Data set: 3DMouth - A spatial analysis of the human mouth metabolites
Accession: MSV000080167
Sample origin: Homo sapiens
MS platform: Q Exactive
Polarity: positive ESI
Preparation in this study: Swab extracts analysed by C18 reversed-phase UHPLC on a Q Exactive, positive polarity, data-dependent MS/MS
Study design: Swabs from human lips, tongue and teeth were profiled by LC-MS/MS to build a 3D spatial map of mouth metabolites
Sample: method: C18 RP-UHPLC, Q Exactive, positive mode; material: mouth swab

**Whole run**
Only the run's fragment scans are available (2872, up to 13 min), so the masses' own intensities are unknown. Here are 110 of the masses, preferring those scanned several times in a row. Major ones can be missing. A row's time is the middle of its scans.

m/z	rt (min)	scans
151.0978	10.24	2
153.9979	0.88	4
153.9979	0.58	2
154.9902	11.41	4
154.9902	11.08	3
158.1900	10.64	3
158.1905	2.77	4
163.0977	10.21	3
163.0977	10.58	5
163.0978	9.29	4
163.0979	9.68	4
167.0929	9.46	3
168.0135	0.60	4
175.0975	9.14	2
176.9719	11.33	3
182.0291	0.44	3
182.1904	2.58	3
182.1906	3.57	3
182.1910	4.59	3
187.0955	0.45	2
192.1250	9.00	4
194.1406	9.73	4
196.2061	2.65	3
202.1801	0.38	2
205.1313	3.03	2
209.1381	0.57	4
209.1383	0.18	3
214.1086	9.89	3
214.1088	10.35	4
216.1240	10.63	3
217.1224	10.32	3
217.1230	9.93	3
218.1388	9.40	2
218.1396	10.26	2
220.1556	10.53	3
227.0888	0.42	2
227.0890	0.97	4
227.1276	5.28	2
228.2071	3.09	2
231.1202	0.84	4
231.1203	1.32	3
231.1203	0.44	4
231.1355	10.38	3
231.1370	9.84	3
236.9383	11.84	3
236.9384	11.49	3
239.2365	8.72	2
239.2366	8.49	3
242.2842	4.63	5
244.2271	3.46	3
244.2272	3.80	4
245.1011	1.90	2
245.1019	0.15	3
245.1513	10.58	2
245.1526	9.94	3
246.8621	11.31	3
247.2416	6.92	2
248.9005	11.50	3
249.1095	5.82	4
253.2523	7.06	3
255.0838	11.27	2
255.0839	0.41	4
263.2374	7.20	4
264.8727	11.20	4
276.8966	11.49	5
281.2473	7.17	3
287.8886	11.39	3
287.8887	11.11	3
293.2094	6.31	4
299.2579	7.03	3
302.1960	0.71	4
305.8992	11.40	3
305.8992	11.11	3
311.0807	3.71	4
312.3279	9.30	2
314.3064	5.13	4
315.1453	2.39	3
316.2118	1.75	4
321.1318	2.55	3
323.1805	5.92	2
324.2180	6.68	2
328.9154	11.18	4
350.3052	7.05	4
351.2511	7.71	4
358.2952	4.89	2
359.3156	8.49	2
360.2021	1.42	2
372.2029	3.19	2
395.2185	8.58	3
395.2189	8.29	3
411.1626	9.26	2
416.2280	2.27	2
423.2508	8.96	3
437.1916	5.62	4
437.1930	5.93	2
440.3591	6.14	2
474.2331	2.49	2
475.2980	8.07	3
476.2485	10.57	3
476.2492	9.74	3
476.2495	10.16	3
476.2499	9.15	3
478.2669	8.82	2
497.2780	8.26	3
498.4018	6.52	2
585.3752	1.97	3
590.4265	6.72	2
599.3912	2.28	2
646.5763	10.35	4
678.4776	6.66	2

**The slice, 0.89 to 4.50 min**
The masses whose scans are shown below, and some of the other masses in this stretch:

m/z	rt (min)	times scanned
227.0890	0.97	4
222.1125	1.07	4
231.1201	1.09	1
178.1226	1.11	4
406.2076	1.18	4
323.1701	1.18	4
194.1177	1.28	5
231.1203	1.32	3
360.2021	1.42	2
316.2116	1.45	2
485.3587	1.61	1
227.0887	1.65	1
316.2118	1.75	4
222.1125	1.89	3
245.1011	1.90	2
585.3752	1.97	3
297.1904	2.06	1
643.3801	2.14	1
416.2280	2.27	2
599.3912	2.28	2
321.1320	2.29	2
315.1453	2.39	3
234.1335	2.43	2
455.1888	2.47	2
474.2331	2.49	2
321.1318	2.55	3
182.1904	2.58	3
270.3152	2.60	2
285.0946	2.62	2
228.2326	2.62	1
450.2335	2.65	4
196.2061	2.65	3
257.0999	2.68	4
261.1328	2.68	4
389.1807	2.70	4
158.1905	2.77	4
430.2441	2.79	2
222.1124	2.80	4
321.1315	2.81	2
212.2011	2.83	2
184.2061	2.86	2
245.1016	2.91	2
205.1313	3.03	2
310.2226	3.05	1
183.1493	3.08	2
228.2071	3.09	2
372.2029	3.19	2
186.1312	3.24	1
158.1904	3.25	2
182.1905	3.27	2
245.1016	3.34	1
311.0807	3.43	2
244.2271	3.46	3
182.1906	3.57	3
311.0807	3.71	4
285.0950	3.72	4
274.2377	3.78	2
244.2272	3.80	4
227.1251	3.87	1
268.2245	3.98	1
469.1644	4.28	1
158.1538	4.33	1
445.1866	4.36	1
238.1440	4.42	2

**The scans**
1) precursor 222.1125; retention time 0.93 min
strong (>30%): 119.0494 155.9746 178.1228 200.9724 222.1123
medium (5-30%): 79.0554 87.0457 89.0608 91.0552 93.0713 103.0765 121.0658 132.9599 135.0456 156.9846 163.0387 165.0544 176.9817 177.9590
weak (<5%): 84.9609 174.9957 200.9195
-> Ion formula C12H16NO3+; adduct and structure open. Estimated probability 0.96.
Assigned peaks:
- m/z 79.0554 C6H7+
- m/z 87.0457 C4H7O2+
- m/z 91.0552 C7H7+
- m/z 93.0713 C7H9+
- m/z 103.0765 C5H11O2+
- m/z 119.0494 C8H7O+
- m/z 121.0658 C8H9O+
- m/z 135.0456 C8H7O2+
- m/z 163.0387 C9H7O3+
- m/z 165.0544 C9H9O3+
- m/z 178.1228 C11H16NO+
- m/z 222.1123 C12H16NO3+ precursor

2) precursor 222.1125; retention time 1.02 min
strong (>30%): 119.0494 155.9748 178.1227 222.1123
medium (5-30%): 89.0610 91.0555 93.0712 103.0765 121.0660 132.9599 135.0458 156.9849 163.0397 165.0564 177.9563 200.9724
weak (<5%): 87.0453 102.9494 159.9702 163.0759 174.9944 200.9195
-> Ion formula C12H16NO3+; adduct and structure open. Estimated probability 0.96.
Assigned peaks:
- m/z 87.0453 C4H7O2+
- m/z 91.0555 C7H7+
- m/z 93.0712 C7H9+
- m/z 103.0765 C5H11O2+
- m/z 119.0494 C8H7O+
- m/z 121.0660 C8H9O+
- m/z 135.0458 C8H7O2+
- m/z 163.0397 C9H7O3+
- m/z 163.0759 C10H11O2+
- m/z 165.0564 C9H9O3+
- m/z 178.1227 C11H16NO+
- m/z 222.1123 C12H16NO3+ precursor

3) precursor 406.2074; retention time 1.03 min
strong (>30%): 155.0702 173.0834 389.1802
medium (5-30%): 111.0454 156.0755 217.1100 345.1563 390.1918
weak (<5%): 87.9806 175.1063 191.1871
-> Ion formula C18H32NO9+; adduct and structure open. Estimated probability 0.99.
Assigned peaks:
- m/z 111.0454 C6H7O2+
- m/z 155.0702 C8H11O3+
- m/z 345.1563 C16H25O8+
- m/z 389.1802 C18H29O9+

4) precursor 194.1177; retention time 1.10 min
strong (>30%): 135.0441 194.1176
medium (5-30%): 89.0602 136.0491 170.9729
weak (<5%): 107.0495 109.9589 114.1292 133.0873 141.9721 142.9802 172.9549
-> Ion formula C11H16NO2+; adduct and structure open. Estimated probability 0.99.
Assigned peaks:
- m/z 107.0495 C7H7O+
- m/z 135.0441 C8H7O2+
- m/z 194.1176 C11H16NO2+ precursor

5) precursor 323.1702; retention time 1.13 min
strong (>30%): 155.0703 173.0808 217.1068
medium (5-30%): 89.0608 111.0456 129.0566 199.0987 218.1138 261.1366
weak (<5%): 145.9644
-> Ion formula C14H27O8+; adduct and structure open. Estimated probability 0.98. Class: Fatty Acyls.
Assigned peaks:
- m/z 89.0608 C4H9O2+
- m/z 111.0456 C6H7O2+
- m/z 155.0703 C8H11O3+
- m/z 173.0808 C8H13O4+
- m/z 217.1068 C10H17O5+
- m/z 261.1366 C12H21O6+

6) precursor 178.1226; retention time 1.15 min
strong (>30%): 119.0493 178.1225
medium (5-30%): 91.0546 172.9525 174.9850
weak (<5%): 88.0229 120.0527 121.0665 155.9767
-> Ion formula C11H16NO+; adduct and structure open. Estimated probability 1.00.
Assigned peaks:
- m/z 91.0546 C7H7+
- m/z 119.0493 C8H7O+
- m/z 121.0665 C8H9O+
- m/z 178.1225 C11H16NO+ precursor

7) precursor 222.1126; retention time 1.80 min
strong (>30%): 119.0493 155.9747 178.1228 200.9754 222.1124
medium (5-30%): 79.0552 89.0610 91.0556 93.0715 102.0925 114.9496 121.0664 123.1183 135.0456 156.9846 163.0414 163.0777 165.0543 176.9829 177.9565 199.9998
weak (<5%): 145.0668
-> Ion formula C12H16NO3+; adduct and structure open. Estimated probability 0.96.
Assigned peaks:
- m/z 79.0552 C6H7+
- m/z 91.0556 C7H7+
- m/z 93.0715 C7H9+
- m/z 102.0925 C5H12NO+
- m/z 119.0493 C8H7O+
- m/z 121.0664 C8H9O+
- m/z 123.1183 C9H15+
- m/z 135.0456 C8H7O2+
- m/z 165.0543 C9H9O3+
- m/z 178.1228 C11H16NO+
- m/z 222.1124 C12H16NO3+ precursor

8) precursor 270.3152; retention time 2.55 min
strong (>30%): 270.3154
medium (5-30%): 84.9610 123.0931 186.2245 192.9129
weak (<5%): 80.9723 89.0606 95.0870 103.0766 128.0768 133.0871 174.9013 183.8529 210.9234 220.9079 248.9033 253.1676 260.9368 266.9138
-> Tentative composition C18H40N+. A better scan would help confirm this.

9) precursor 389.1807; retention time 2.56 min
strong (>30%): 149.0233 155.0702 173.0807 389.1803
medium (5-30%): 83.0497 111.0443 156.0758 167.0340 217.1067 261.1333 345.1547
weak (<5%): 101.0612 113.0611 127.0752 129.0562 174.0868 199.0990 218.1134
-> Tentatively 1,4,7,14,17-pentaoxacyclotricosane-8,13,18,23-tetrone, O=C1CCCCC(=O)OCCOC(=O)CCCCC(=O)OCCOCCO1 (C18H28O9, [M+H]+). Estimated probability 0.65.
Assigned peaks:
- m/z 83.0497 C5H7O+
- m/z 111.0443 C6H7O2+
- m/z 127.0752 C7H11O2+
- m/z 129.0562 C6H9O3+
- m/z 149.0233 C8H5O3+
- m/z 155.0702 C8H11O3+
- m/z 167.0340 C8H7O4+
- m/z 173.0807 C8H13O4+
- m/z 217.1067 C10H17O5+
- m/z 261.1333 C12H21O6+
- m/z 345.1547 C16H25O8+
- m/z 389.1803 C18H29O9+ precursor
Ranked candidates for C18H28O9 [M+H]+:
- 65% 1,4,7,14,17-pentaoxacyclotricosane-8,13,18,23-tetrone, O=C1CCCCC(=O)OCCOC(=O)CCCCC(=O)OCCOCCO1
- 35% not listed

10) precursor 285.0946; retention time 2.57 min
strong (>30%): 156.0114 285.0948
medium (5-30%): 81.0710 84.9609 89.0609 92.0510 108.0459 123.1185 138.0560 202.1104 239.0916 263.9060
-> Tentative composition C11H18NaO7+. Another ion of the same compound would help confirm this.

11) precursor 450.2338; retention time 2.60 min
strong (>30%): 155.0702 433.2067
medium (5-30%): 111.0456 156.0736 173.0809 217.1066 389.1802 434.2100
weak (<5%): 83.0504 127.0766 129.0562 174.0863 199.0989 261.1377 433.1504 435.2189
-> [M+NH4]+ of C20H32O10, probably 1,4,7,14,17,20-hexaoxacyclohexacosane-8,13,21,26-tetrone, O=C1CCCCC(=O)OCCOCCOC(=O)CCCCC(=O)OCCOCCO1. Estimated probability 0.74. Class: Carboxylic acids and derivatives.
Assigned peaks:
- m/z 83.0504 C5H7O+
- m/z 111.0456 C6H7O2+
- m/z 155.0702 C8H11O3+
- m/z 173.0809 C8H13O4+
- m/z 217.1066 C10H17O5+
- m/z 389.1802 C18H29O9+
- m/z 433.2067 C20H33O10+
Ranked candidates for C20H32O10 [M+NH4]+:
- 74% 1,4,7,14,17,20-hexaoxacyclohexacosane-8,13,21,26-tetrone, O=C1CCCCC(=O)OCCOCCOC(=O)CCCCC(=O)OCCOCCO1
- 26% not listed

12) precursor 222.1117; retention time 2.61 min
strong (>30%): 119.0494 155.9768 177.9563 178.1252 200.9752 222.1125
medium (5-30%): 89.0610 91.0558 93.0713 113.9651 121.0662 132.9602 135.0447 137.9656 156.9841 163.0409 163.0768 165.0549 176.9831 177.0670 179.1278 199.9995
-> Ion formula C12H16NO3+; adduct and structure open.

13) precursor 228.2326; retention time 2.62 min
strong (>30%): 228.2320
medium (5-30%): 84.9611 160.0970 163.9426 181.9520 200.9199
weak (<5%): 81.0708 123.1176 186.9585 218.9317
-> Reads as inorganic or metal-containing ion. Estimated probability 0.80.

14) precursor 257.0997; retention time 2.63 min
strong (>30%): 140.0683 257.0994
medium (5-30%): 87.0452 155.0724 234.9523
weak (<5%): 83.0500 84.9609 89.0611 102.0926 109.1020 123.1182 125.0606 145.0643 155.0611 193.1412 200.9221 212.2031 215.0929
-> Ion formula C10H18NaO6+; adduct and structure open. Another ion of the same compound would help confirm this.

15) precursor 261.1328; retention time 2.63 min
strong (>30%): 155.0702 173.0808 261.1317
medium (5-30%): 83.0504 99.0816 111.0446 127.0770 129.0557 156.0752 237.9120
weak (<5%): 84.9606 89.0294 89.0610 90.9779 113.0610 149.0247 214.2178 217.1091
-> Likely magnesium adduct ion: MgC12H19N3O2+. Estimated probability 0.65.

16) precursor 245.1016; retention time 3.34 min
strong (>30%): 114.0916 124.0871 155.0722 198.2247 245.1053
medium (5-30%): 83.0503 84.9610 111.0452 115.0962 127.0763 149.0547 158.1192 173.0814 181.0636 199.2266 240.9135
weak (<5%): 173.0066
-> Losses from the precursor: C6H10O5 to 83.0503. Fragments with one fitting formula: 83.0503 C5H7O+.

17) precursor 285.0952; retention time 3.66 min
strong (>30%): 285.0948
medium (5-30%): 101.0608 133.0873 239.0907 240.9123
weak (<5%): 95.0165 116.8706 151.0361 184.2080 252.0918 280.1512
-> Ion formula C11H18NaO7+; adduct and structure open. Another ion of the same compound would help confirm this. Estimated probability 0.91.
Assigned peaks:
- m/z 101.0608 C5H9O2+
- m/z 133.0873 C6H13O3+
- m/z 151.0361 C6H8NaO3+
- m/z 239.0907 C10H16NaO5+
- m/z 285.0948 C11H18NaO7+ precursor

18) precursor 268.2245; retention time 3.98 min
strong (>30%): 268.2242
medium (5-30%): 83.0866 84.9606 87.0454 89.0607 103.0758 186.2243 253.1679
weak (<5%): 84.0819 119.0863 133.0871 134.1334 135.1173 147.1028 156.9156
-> Ion formula C14H31NNaO2+; adduct and structure open. Another ion of the same compound would help confirm this. Estimated probability 0.96.
Assigned peaks:
- m/z 83.0866 C6H11+
- m/z 84.0819 C5H10N+
- m/z 87.0454 C4H7O2+
- m/z 103.0758 C5H11O2+
- m/z 135.1173 C10H15+
- m/z 268.2242 C14H31NNaO2+ precursor

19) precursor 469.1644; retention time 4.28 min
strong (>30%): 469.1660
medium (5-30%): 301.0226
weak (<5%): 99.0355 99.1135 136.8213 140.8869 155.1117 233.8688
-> Tentative composition C20H30NaO11+. Another ion of the same compound would help confirm this.

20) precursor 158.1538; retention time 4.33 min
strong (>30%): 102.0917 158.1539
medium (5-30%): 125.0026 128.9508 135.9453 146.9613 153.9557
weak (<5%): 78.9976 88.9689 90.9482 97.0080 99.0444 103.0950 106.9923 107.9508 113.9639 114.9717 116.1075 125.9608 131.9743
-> Tentative composition C9H20NO+.

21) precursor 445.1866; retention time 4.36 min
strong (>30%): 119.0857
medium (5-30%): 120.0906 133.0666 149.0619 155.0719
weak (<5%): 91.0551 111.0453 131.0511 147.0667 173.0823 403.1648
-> Likely formula C24H28O8 ([M+H]+, ion C24H29O8+). Estimated probability 0.75.
Assigned peaks:
- m/z 119.0857 C9H11+
- m/z 133.0666 C9H9O+
- m/z 155.0719 C8H11O3+

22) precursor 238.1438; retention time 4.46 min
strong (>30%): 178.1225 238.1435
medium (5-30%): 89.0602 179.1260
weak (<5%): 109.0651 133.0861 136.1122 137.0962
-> Likely formula C13H19NO3 ([M+H]+, ion C13H20NO3+). Estimated probability 0.77.
Assigned peaks:
- m/z 109.0651 C7H9O+
- m/z 136.1122 C9H14N+
- m/z 178.1225 C11H16NO+
- m/z 238.1435 C13H20NO3+ precursor

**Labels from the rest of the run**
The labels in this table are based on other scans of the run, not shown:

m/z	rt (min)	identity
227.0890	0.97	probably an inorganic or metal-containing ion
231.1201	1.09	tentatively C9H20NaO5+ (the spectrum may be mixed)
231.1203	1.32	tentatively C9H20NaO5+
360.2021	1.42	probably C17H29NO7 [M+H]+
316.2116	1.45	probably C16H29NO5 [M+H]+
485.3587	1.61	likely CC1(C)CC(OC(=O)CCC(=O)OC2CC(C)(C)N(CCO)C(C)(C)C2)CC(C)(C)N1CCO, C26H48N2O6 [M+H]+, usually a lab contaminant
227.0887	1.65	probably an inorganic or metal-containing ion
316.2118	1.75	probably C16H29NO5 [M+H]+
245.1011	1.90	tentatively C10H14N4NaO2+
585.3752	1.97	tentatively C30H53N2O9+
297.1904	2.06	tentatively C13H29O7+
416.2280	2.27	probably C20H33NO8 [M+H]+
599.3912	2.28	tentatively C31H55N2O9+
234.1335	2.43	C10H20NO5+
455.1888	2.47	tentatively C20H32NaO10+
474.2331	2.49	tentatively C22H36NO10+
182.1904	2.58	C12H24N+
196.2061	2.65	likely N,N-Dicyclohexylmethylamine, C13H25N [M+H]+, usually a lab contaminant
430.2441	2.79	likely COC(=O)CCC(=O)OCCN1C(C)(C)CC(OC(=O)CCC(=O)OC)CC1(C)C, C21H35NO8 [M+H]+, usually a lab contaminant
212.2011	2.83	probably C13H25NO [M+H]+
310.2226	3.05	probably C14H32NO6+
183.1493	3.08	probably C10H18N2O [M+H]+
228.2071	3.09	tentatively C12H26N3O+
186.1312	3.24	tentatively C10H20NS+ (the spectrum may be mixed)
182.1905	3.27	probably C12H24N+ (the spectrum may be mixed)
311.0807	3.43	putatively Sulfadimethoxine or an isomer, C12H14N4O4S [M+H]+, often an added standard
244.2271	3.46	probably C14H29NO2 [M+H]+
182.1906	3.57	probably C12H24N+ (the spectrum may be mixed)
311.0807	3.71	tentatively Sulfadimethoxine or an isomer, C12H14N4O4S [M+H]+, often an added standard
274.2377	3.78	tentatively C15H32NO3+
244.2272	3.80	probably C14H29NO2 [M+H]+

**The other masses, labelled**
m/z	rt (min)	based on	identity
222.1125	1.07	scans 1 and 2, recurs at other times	C12H16NO3+ (perhaps background, or a peak's tail)
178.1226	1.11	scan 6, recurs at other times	C11H16NO+ (perhaps background, or a peak's tail)
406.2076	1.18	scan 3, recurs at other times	C18H32NO9+ (perhaps background, or a peak's tail)
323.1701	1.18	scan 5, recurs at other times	C14H27O8+ (perhaps background, or a peak's tail)
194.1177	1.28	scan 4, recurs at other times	C11H16NO2+ (perhaps background, or a peak's tail)
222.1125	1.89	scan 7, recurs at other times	C12H16NO3+ (perhaps background, or a peak's tail)
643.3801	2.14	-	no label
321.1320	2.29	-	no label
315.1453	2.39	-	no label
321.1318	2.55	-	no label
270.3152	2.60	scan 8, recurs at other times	tentatively C18H40N+ (perhaps background, or a peak's tail)
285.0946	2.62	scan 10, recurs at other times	tentatively C11H18NaO7+ (perhaps background, or a peak's tail)
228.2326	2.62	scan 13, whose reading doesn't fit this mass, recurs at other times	no label (perhaps background, or a peak's tail)
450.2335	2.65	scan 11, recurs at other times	likely 1,4,7,14,17,20-hexaoxacyclohexacosane-8,13,21,26-tetrone, C20H32O10 [M+NH4]+, usually a lab contaminant (perhaps background, or a peak's tail)
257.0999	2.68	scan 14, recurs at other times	probably C10H18NaO6+ (perhaps background, or a peak's tail)
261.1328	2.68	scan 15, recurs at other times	probably a magnesium adduct ion (perhaps background, or a peak's tail)
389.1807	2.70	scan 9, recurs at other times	tentatively 1,4,7,14,17-pentaoxacyclotricosane-8,13,18,23-tetrone, C18H28O9 [M+H]+, usually a lab contaminant (perhaps background, or a peak's tail)
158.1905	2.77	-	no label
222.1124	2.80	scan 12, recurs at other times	probably C12H16NO3+ (perhaps background, or a peak's tail)
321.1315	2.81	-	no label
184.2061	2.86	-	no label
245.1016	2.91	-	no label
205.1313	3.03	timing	probably [M+Na]+ of the molecule that gives 183.1493 (C10H18N2O)
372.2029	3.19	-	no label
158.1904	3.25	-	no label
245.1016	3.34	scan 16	no label
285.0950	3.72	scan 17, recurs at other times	probably C11H18NaO7+ (perhaps background, or a peak's tail)
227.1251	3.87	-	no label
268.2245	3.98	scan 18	probably C14H31NNaO2+
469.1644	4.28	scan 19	tentatively C20H30NaO11+
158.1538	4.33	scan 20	tentatively C9H20NO+
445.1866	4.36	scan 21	probably C24H28O8 [M+H]+
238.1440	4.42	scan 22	probably C13H19NO3 [M+H]+

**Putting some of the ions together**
- At 3.08 min, 2 masses probably come from one molecule, C10H18N2O: 183.1493 [M+H]+ and 205.1313 [M+Na]+.